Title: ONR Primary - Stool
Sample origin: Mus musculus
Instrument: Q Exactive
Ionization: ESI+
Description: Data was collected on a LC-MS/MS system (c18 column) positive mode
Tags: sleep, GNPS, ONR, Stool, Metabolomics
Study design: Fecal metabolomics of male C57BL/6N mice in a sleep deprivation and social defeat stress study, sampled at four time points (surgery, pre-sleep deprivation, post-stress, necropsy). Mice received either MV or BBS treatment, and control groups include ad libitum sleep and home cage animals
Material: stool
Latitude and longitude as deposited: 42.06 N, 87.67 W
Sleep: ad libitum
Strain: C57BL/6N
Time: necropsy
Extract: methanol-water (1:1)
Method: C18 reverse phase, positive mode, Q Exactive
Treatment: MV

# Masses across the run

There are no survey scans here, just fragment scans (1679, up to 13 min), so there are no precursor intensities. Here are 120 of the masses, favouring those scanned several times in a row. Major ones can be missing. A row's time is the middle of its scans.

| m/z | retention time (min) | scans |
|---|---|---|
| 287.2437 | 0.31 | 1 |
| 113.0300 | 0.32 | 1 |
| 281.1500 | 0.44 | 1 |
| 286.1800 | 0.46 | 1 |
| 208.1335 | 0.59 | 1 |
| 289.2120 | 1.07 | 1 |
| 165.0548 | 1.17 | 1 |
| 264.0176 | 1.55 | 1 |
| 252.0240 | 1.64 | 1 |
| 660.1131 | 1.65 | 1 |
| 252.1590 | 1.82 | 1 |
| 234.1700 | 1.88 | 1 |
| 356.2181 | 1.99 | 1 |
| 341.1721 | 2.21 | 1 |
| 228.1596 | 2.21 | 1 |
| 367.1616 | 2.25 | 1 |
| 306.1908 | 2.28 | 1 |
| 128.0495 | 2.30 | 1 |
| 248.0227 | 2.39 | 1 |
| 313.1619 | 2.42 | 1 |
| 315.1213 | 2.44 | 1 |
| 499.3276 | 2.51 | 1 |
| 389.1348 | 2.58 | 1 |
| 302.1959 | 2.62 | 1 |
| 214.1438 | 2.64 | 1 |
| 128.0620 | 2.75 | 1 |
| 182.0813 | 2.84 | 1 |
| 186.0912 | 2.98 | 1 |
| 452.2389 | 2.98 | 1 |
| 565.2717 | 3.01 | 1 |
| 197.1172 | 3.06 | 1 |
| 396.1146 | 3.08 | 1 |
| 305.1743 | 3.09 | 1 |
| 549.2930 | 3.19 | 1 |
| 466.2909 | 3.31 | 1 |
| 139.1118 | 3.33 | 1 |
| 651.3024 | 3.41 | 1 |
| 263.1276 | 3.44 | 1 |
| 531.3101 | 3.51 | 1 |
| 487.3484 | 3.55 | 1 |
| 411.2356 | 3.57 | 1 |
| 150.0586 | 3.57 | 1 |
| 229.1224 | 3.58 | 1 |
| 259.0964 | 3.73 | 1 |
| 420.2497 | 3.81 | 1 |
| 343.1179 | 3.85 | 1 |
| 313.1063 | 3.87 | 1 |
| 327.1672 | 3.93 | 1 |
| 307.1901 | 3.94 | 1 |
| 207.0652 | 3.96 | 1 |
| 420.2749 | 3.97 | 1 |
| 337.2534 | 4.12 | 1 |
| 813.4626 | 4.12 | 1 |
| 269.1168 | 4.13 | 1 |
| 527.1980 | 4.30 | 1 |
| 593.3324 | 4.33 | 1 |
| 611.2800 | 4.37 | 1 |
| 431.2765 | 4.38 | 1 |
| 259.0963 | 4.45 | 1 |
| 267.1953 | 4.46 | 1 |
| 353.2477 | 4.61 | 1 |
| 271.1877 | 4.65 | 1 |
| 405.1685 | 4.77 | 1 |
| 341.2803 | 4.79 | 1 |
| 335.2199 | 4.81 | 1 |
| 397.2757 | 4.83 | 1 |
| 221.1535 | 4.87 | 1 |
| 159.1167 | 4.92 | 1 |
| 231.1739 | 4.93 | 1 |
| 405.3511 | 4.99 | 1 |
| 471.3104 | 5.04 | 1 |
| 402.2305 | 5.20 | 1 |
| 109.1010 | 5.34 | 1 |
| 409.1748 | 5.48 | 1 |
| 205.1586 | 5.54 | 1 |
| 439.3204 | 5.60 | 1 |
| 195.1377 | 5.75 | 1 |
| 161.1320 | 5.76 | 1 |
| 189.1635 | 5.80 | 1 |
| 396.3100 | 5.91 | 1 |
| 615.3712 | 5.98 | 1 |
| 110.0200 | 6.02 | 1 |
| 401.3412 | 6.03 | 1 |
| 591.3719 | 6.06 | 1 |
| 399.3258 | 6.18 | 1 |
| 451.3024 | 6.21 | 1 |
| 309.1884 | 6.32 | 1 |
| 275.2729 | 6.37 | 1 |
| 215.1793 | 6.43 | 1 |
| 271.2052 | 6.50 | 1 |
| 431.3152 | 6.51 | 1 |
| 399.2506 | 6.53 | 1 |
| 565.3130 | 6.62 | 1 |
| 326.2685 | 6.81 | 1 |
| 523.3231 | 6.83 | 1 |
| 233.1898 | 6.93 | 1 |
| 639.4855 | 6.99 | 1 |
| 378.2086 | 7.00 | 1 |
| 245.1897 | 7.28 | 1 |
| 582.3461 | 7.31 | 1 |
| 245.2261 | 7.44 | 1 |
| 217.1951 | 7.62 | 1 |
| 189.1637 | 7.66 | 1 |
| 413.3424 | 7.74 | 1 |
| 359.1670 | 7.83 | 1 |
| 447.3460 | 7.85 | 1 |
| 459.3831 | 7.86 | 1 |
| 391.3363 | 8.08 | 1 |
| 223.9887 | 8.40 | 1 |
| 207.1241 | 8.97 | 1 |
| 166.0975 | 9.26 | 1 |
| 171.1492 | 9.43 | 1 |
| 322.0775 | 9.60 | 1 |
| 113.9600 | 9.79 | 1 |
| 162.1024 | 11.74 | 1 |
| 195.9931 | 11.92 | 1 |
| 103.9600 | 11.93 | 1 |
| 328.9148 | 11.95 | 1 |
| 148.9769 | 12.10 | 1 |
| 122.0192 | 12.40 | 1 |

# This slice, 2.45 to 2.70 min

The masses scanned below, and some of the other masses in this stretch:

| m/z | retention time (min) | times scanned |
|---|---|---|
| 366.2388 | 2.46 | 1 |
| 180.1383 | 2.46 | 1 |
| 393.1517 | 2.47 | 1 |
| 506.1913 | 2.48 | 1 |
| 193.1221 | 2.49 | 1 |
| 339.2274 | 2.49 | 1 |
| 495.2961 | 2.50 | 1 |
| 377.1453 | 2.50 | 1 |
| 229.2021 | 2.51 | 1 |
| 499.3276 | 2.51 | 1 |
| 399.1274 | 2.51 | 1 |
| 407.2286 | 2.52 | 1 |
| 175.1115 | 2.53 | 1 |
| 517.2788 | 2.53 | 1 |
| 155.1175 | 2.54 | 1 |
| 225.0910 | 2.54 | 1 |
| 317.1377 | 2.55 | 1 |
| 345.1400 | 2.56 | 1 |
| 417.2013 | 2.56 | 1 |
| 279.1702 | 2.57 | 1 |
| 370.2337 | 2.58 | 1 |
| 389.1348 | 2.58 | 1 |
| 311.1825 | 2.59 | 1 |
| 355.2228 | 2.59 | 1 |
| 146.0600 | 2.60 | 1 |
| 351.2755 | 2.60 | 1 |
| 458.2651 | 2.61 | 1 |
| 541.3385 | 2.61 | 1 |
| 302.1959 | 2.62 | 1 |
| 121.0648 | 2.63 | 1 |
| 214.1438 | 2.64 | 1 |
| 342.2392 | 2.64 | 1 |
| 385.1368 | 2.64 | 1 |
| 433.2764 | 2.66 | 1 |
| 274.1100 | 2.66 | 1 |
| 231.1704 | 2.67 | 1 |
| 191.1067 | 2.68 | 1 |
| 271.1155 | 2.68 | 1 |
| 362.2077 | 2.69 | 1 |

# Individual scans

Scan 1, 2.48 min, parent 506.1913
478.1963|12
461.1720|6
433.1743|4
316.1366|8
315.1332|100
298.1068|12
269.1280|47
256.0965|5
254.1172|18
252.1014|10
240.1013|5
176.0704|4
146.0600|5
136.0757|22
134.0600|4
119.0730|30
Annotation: Likely formula C27H27N3O7 ([M+H]+, ion C27H28N3O7+). Class: Carboxylic acids and derivatives.
Fragment ions:
  119.0730 = C8H9N+•
  134.0600 = C8H8NO+
  136.0757 = C8H10NO+
  146.0600 = C9H8NO+
  176.0704 = C10H10NO2+
  240.1013 = C15H14NO2+
  252.1014 = C16H14NO2+
  254.1172 = C16H16NO2+
  256.0965 = C15H14NO3+
  269.1280 = C16H17N2O2+
  298.1068 = C17H16NO4+
  315.1332 = C17H19N2O4+
  433.1743 = C25H25N2O5+
  461.1720 = C26H25N2O6+
  478.1963 = C26H28N3O6+
Chance of each structure for C27H27N3O7 [M+H]+:
  NC1Cc2ccc(O)c(c2)Oc2ccc(cc2)CC(C(=O)O)NC(=O)C(Cc2ccc(O)cc2)NC1=O (in silico) (0.14)
  NC1Cc2ccc(cc2)Oc2cc(ccc2O)CC(C(=O)O)N=C(O)C(Cc2ccc(O)cc2)N=C1O (in silico) (0.03)
  other (0.83)

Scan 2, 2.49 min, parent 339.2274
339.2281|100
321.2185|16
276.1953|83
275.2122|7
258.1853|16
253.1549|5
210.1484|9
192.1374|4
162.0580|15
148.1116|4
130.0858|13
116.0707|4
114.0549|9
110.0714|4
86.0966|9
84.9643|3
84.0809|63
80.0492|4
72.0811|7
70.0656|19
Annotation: Tentative composition C18H31N2O4+.
Fragment ions:
  70.0656 = C4H8N+
  72.0811 = C4H10N+
  80.0492 = C5H6N+
  84.0809 = C5H10N+
  86.0966 = C5H12N+
  114.0549 = C5H8NO2+
  116.0707 = C5H10NO2+
  130.0858 = C6H12NO2+
  148.1116 = C10H14N+
  192.1374 = C12H18NO+
  210.1484 = C12H20NO2+
  253.1549 = C13H21N2O3+
  258.1853 = C17H24NO+
  275.2122 = C17H27N2O+
  276.1953 = C17H26NO2+
  321.2185 = C18H29N2O3+
  339.2281 = precursor
Chance of each structure for C18H30N2O4 [M+H]+:
  NC(CCCCn1cccc1CCCCCCCC(=O)O)C(=O)O (in silico) (0.16)
  other (0.84)

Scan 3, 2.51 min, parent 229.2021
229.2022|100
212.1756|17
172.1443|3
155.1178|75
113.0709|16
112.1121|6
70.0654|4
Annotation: Likely formula C11H24N4O ([M+H]+, ion C11H25N4O+).
Fragment ions:
  70.0654 = C4H8N+
  112.1121 = C7H14N+
  113.0709 = C5H9N2O+
  155.1178 = C8H15N2O+
  172.1443 = C8H18N3O+
  212.1756 = C11H22N3O+
  229.2022 = precursor
Chance of each structure for C11H24N4O [M+H]+:
  NCCCNCCCCN1CCCNC1=O (in silico) (0.15)
  N-(3-aminopropyl)-N'-(3-isocyanatopropyl)butane-1,4-diamine, NCCCNCCCCNCCCN=C=O (0.03)
  other (0.82)

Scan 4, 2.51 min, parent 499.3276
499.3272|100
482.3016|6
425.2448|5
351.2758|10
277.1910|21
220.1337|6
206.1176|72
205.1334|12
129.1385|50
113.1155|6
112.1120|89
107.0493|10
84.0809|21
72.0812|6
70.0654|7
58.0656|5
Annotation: Tentatively O=C(CCc1ccccc1O)NCCCNCCCCNCCCNC(=O)CCc1ccccc1O or a related isomer (C28H42N4O4, [M+H]+). Class: Phenols.
Fragment ions:
  58.0656 = C3H8N+
  70.0654 = C4H8N+
  72.0812 = C4H10N+
  84.0809 = C5H10N+
  107.0493 = C7H7O+
  112.1120 = C7H14N+
  129.1385 = C7H17N2+
  205.1334 = C12H17N2O+
  206.1176 = C12H16NO2+
  220.1337 = C13H18NO2+
  277.1910 = C16H25N2O2+
  351.2758 = C19H35N4O2+
  425.2448 = C25H33N2O4+
  482.3016 = C28H40N3O4+
  499.3272 = precursor
Chance of each structure for C28H42N4O4 [M+H]+:
  O=C(CCc1ccccc1O)NCCCNCCCCNCCCNC(=O)CCc1ccccc1O (0.17)
  NCCCNCCCCN(CCCNC(=O)CCc1ccc(O)cc1)C(=O)CCc1ccc(O)cc1 (in silico) (0.07)
  O=C(CCc1ccc(O)cc1)NCCCNCCCCNCCCNC(=O)CCc1ccc(O)cc1 (0.04)
  other (0.72)

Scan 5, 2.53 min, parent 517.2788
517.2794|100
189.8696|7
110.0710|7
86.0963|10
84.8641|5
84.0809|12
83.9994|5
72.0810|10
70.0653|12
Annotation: Likely formula C28H38N4O4 ([M+Na]+, ion C28H38N4NaO4+). Class: Macrolactams. This ion alone may not settle the call.
Fragment ions:
  70.0653 = C4H8N+
  72.0810 = C4H10N+
  84.0809 = C5H10N+
  86.0963 = C5H12N+
  110.0710 = C5H8N3+
  517.2794 = precursor

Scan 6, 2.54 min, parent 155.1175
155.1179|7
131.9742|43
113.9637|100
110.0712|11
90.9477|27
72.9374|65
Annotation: Ion formula C8H15N2O+; adduct and structure open. Possibly formed in the source. Much of the strong signal is not assigned to this ion.

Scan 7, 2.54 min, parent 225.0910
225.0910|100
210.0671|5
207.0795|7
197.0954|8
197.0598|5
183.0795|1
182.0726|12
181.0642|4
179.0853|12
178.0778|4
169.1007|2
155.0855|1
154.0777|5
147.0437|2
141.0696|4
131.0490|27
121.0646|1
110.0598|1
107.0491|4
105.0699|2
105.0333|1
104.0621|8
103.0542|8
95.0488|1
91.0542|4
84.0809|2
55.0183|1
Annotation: Ion formula C15H13O2+; adduct and structure open.
Fragment ions:
  55.0183 = C3H3O+
  91.0542 = C7H7+
  95.0488 = C6H7O+
  103.0542 = C8H7+
  104.0621 = C8H8+•
  105.0333 = C7H5O+
  105.0699 = C8H9+
  107.0491 = C7H7O+
  121.0646 = C8H9O+
  131.0490 = C9H7O+
  141.0696 = C11H9+
  147.0437 = C9H7O2+
  154.0777 = C12H10+•
  155.0855 = C12H11+
  169.1007 = C13H13+
  178.0778 = C14H10+•
  179.0853 = C14H11+
  181.0642 = C13H9O+
  182.0726 = C13H10O+•
  197.0598 = C13H9O2+
  197.0954 = C14H13O+
  207.0795 = C15H11O+
  210.0671 = C14H10O2+•
  225.0910 = precursor

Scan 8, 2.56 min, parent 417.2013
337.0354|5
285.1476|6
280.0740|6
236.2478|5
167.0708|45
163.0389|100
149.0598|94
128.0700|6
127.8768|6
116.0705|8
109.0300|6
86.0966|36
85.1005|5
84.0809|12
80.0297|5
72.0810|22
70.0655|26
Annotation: Ranked ion formulas (unconfirmed): C22H29N2O6+, score 0.71. The first would be C22H28N2O6 as [M+H]+. Under C22H29N2O6+: assigned product ions: 285.1476 C18H21O3+, 167.0708 C9H11O3+, 163.0389 C9H7O3+, 149.0598 C9H9O2+, 128.0700 C6H10NO2+, 116.0705 C5H10NO2+, 86.0966 C5H12N+, 85.1005 C6H13+, 84.0809 C5H10N+, 72.0810 C4H10N+, 70.0655 C4H8N+.

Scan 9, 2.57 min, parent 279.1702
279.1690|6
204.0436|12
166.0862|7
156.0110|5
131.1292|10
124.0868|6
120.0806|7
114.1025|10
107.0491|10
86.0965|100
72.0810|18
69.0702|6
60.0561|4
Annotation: Likely formula C15H22N2O3 ([M+H]+, ion C15H23N2O3+). Class: Carboxylic acids and derivatives.
Fragment ions:
  69.0702 = C5H9+
  72.0810 = C4H10N+
  86.0965 = C5H12N+
  107.0491 = C7H7O+
  120.0806 = C8H10N+
  166.0862 = C9H12NO2+
  279.1690 = precursor
Chance of each structure for C15H22N2O3 [M+H]+:
  H-Ile-Phe, CCC(C)C(N)C(=O)NC(Cc1ccccc1)C(=O)O (0.16)
  H-Leu-Phe-OH, CC(C)CC(N)C(=O)NC(Cc1ccccc1)C(=O)O (0.12)
  other (0.72)

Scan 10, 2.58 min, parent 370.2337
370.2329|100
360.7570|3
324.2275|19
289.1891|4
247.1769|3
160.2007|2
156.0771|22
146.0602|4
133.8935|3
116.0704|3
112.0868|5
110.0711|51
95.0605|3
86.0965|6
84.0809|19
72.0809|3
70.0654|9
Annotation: Tentative composition C18H32N3O5+. Class: Carboxylic acids and derivatives.
Fragment ions:
  70.0654 = C4H8N+
  72.0809 = C4H10N+
  84.0809 = C5H10N+
  86.0965 = C5H12N+
  95.0605 = C5H7N2+
  110.0711 = C5H8N3+
  112.0868 = C5H10N3+
  116.0704 = C5H10NO2+
  146.0602 = C9H8NO+
  156.0771 = C6H10N3O2+
  324.2275 = C17H30N3O3+
  370.2329 = precursor

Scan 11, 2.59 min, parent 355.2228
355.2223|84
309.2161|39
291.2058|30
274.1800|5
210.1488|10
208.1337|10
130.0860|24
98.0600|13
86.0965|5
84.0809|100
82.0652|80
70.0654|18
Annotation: Tentative composition C18H31N2O5+. This scan alone may not settle the call.
Fragment ions:
  70.0654 = C4H8N+
  82.0652 = C5H8N+
  84.0809 = C5H10N+
  86.0965 = C5H12N+
  98.0600 = C5H8NO+
  130.0860 = C6H12NO2+
  208.1337 = C12H18NO2+
  210.1488 = C12H20NO2+
  274.1800 = C17H24NO2+
  291.2058 = C17H27N2O2+
  309.2161 = C17H29N2O3+
  355.2223 = precursor

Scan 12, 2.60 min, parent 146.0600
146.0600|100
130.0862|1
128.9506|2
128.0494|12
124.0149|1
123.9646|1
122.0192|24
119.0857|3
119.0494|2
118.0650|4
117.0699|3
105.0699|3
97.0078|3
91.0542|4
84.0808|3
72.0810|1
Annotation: Ion formula C9H8NO+; adduct and structure open.

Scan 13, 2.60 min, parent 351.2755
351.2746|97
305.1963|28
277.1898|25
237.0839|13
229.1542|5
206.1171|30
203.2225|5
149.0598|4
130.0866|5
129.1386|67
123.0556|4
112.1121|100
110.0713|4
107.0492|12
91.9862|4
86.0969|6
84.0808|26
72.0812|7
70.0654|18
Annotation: Likely formula C19H34N4O2 ([M+H]+, ion C19H35N4O2+). Class: Phenols.
Fragment ions:
  70.0654 = C4H8N+
  72.0812 = C4H10N+
  84.0808 = C5H10N+
  86.0969 = C5H12N+
  107.0492 = C7H7O+
  110.0713 = C5H8N3+
  112.1121 = C7H14N+
  123.0556 = C6H7N2O+
  129.1386 = C7H17N2+
  130.0866 = C6H12NO2+
  149.0598 = C9H9O2+
  203.2225 = C10H27N4+
  206.1171 = C12H16NO2+
  351.2746 = precursor
Chance of each structure for C19H34N4O2 [M+H]+:
  NCCCNCCCCNCCCNC(=O)CCc1ccc(O)cc1 (0.45)
  NCCCNCCCCNCCCNC(=O)CCc1ccccc1O (0.06)
  NCCCNCCCCNCCCNC(=O)CCc1cccc(O)c1 (0.05)
  other (0.44)

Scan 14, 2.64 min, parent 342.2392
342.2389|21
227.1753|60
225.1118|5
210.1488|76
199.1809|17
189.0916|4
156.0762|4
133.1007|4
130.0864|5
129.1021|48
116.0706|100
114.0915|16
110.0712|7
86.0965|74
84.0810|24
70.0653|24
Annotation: Likely formula C17H31N3O4 ([M+H]+, ion C17H32N3O4+).
Fragment ions:
  70.0653 = C4H8N+
  84.0810 = C5H10N+
  86.0965 = C5H12N+
  110.0712 = C5H8N3+
  114.0915 = C6H12NO+
  116.0706 = C5H10NO2+
  129.1021 = C6H13N2O+
  130.0864 = C6H12NO2+
  133.1007 = C10H13+
  156.0762 = C6H10N3O2+
  199.1809 = C11H23N2O+
  210.1488 = C12H20NO2+
  225.1118 = C12H17O4+
  227.1753 = C12H23N2O2+
  342.2389 = precursor

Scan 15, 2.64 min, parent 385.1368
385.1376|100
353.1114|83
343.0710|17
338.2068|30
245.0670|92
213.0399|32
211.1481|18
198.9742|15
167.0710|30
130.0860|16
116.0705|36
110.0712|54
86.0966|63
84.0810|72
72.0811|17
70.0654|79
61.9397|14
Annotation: Tentative composition C18H22N2NaO6+. This ion alone may not settle the call.
Fragment ions:
  70.0654 = C4H8N+
  72.0811 = C4H10N+
  84.0810 = C5H10N+
  86.0966 = C5H12N+
  116.0705 = C5H10NO2+
  130.0860 = C6H12NO2+
  167.0710 = C9H11O3+
  211.1481 = C16H19+
  213.0399 = C9H9O6+
  245.0670 = C11H12NNaO4+•
  353.1114 = C17H18N2NaO5+
  385.1376 = precursor

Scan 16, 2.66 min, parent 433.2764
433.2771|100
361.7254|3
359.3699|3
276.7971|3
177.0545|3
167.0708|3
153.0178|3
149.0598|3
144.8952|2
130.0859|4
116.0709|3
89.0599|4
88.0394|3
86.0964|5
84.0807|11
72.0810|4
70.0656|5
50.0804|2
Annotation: Fragments with one fitting formula: 167.0708 C9H11O3+, 116.0709 C5H10NO2+, 89.0599 C4H9O2+, 88.0394 C3H6NO2+, 86.0964 C5H12N+, 84.0807 C5H10N+, 72.0810 C4H10N+, 70.0656 C4H8N+. Commonly read as 89.0599 (polyethylene glycol unit), 86.0964 (leucine or isoleucine immonium), 84.0807 (lysine or pipecolate immonium), though other structures fit.

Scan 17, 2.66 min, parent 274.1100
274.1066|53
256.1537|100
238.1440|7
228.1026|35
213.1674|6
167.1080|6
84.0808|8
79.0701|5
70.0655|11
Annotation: Fragments with one fitting formula: 84.0808 C5H10N+, 70.0655 C4H8N+.

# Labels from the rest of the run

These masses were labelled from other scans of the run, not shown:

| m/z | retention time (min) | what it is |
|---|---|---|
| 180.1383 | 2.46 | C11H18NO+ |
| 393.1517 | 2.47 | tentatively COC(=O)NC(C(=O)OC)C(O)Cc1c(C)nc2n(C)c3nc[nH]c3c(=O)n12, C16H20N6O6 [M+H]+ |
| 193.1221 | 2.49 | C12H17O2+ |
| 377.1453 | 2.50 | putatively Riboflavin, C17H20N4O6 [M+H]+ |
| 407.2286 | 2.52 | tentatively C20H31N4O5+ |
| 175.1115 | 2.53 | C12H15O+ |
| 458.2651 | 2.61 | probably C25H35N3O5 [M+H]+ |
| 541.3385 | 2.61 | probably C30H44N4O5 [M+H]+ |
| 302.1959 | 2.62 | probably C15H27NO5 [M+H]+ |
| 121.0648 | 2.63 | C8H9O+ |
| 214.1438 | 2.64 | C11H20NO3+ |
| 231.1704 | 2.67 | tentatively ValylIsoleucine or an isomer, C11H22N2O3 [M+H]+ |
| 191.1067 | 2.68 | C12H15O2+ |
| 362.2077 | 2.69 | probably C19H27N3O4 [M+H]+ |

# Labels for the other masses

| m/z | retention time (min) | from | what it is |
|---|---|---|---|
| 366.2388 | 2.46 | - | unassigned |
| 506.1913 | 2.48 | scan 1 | probably C27H27N3O7 [M+H]+ |
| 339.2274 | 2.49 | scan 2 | tentatively C18H31N2O4+ |
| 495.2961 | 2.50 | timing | probably [M+H]+ of the molecule that gives 517.2788 (C28H38N4O4) |
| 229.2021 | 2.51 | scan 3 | probably C11H24N4O [M+H]+ |
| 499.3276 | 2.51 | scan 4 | tentatively O=C(CCc1ccccc1O)NCCCNCCCCNCCCNC(=O)CCc1ccccc1O or an isomer, C28H42N4O4 [M+H]+ |
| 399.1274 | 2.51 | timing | probably [M+Na]+ of the molecule that gives 377.1453 (putatively Riboflavin) |
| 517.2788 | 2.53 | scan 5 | probably C28H38N4O4 [M+Na]+ |
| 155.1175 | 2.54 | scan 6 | probably C8H15N2O+ (the spectrum may be mixed) |
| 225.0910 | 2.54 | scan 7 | C15H13O2+ |
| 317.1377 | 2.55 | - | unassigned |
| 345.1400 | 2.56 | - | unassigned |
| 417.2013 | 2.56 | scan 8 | unassigned |
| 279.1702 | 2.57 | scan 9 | probably C15H22N2O3 [M+H]+ |
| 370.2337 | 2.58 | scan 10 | tentatively C18H32N3O5+ |
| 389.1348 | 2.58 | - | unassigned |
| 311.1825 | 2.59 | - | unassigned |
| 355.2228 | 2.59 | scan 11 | tentatively C18H31N2O5+ |
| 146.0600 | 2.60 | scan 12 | probably C9H8NO+ |
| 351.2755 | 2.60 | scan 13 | probably C19H34N4O2 [M+H]+ |
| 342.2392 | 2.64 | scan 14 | probably C17H31N3O4 [M+H]+ |
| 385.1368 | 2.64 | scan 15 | tentatively C18H22N2NaO6+ |
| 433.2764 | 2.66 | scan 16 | unassigned |
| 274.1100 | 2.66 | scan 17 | unassigned |
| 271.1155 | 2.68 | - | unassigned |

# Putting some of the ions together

- At 2.50 min, 2 masses probably come from one molecule, putatively Riboflavin (C17H20N4O6): 377.1453 [M+H]+ and 399.1274 [M+Na]+.
- At 2.53 min, 2 masses probably come from one molecule, C28H38N4O4: 517.2788 [M+Na]+ and 495.2961 [M+H]+.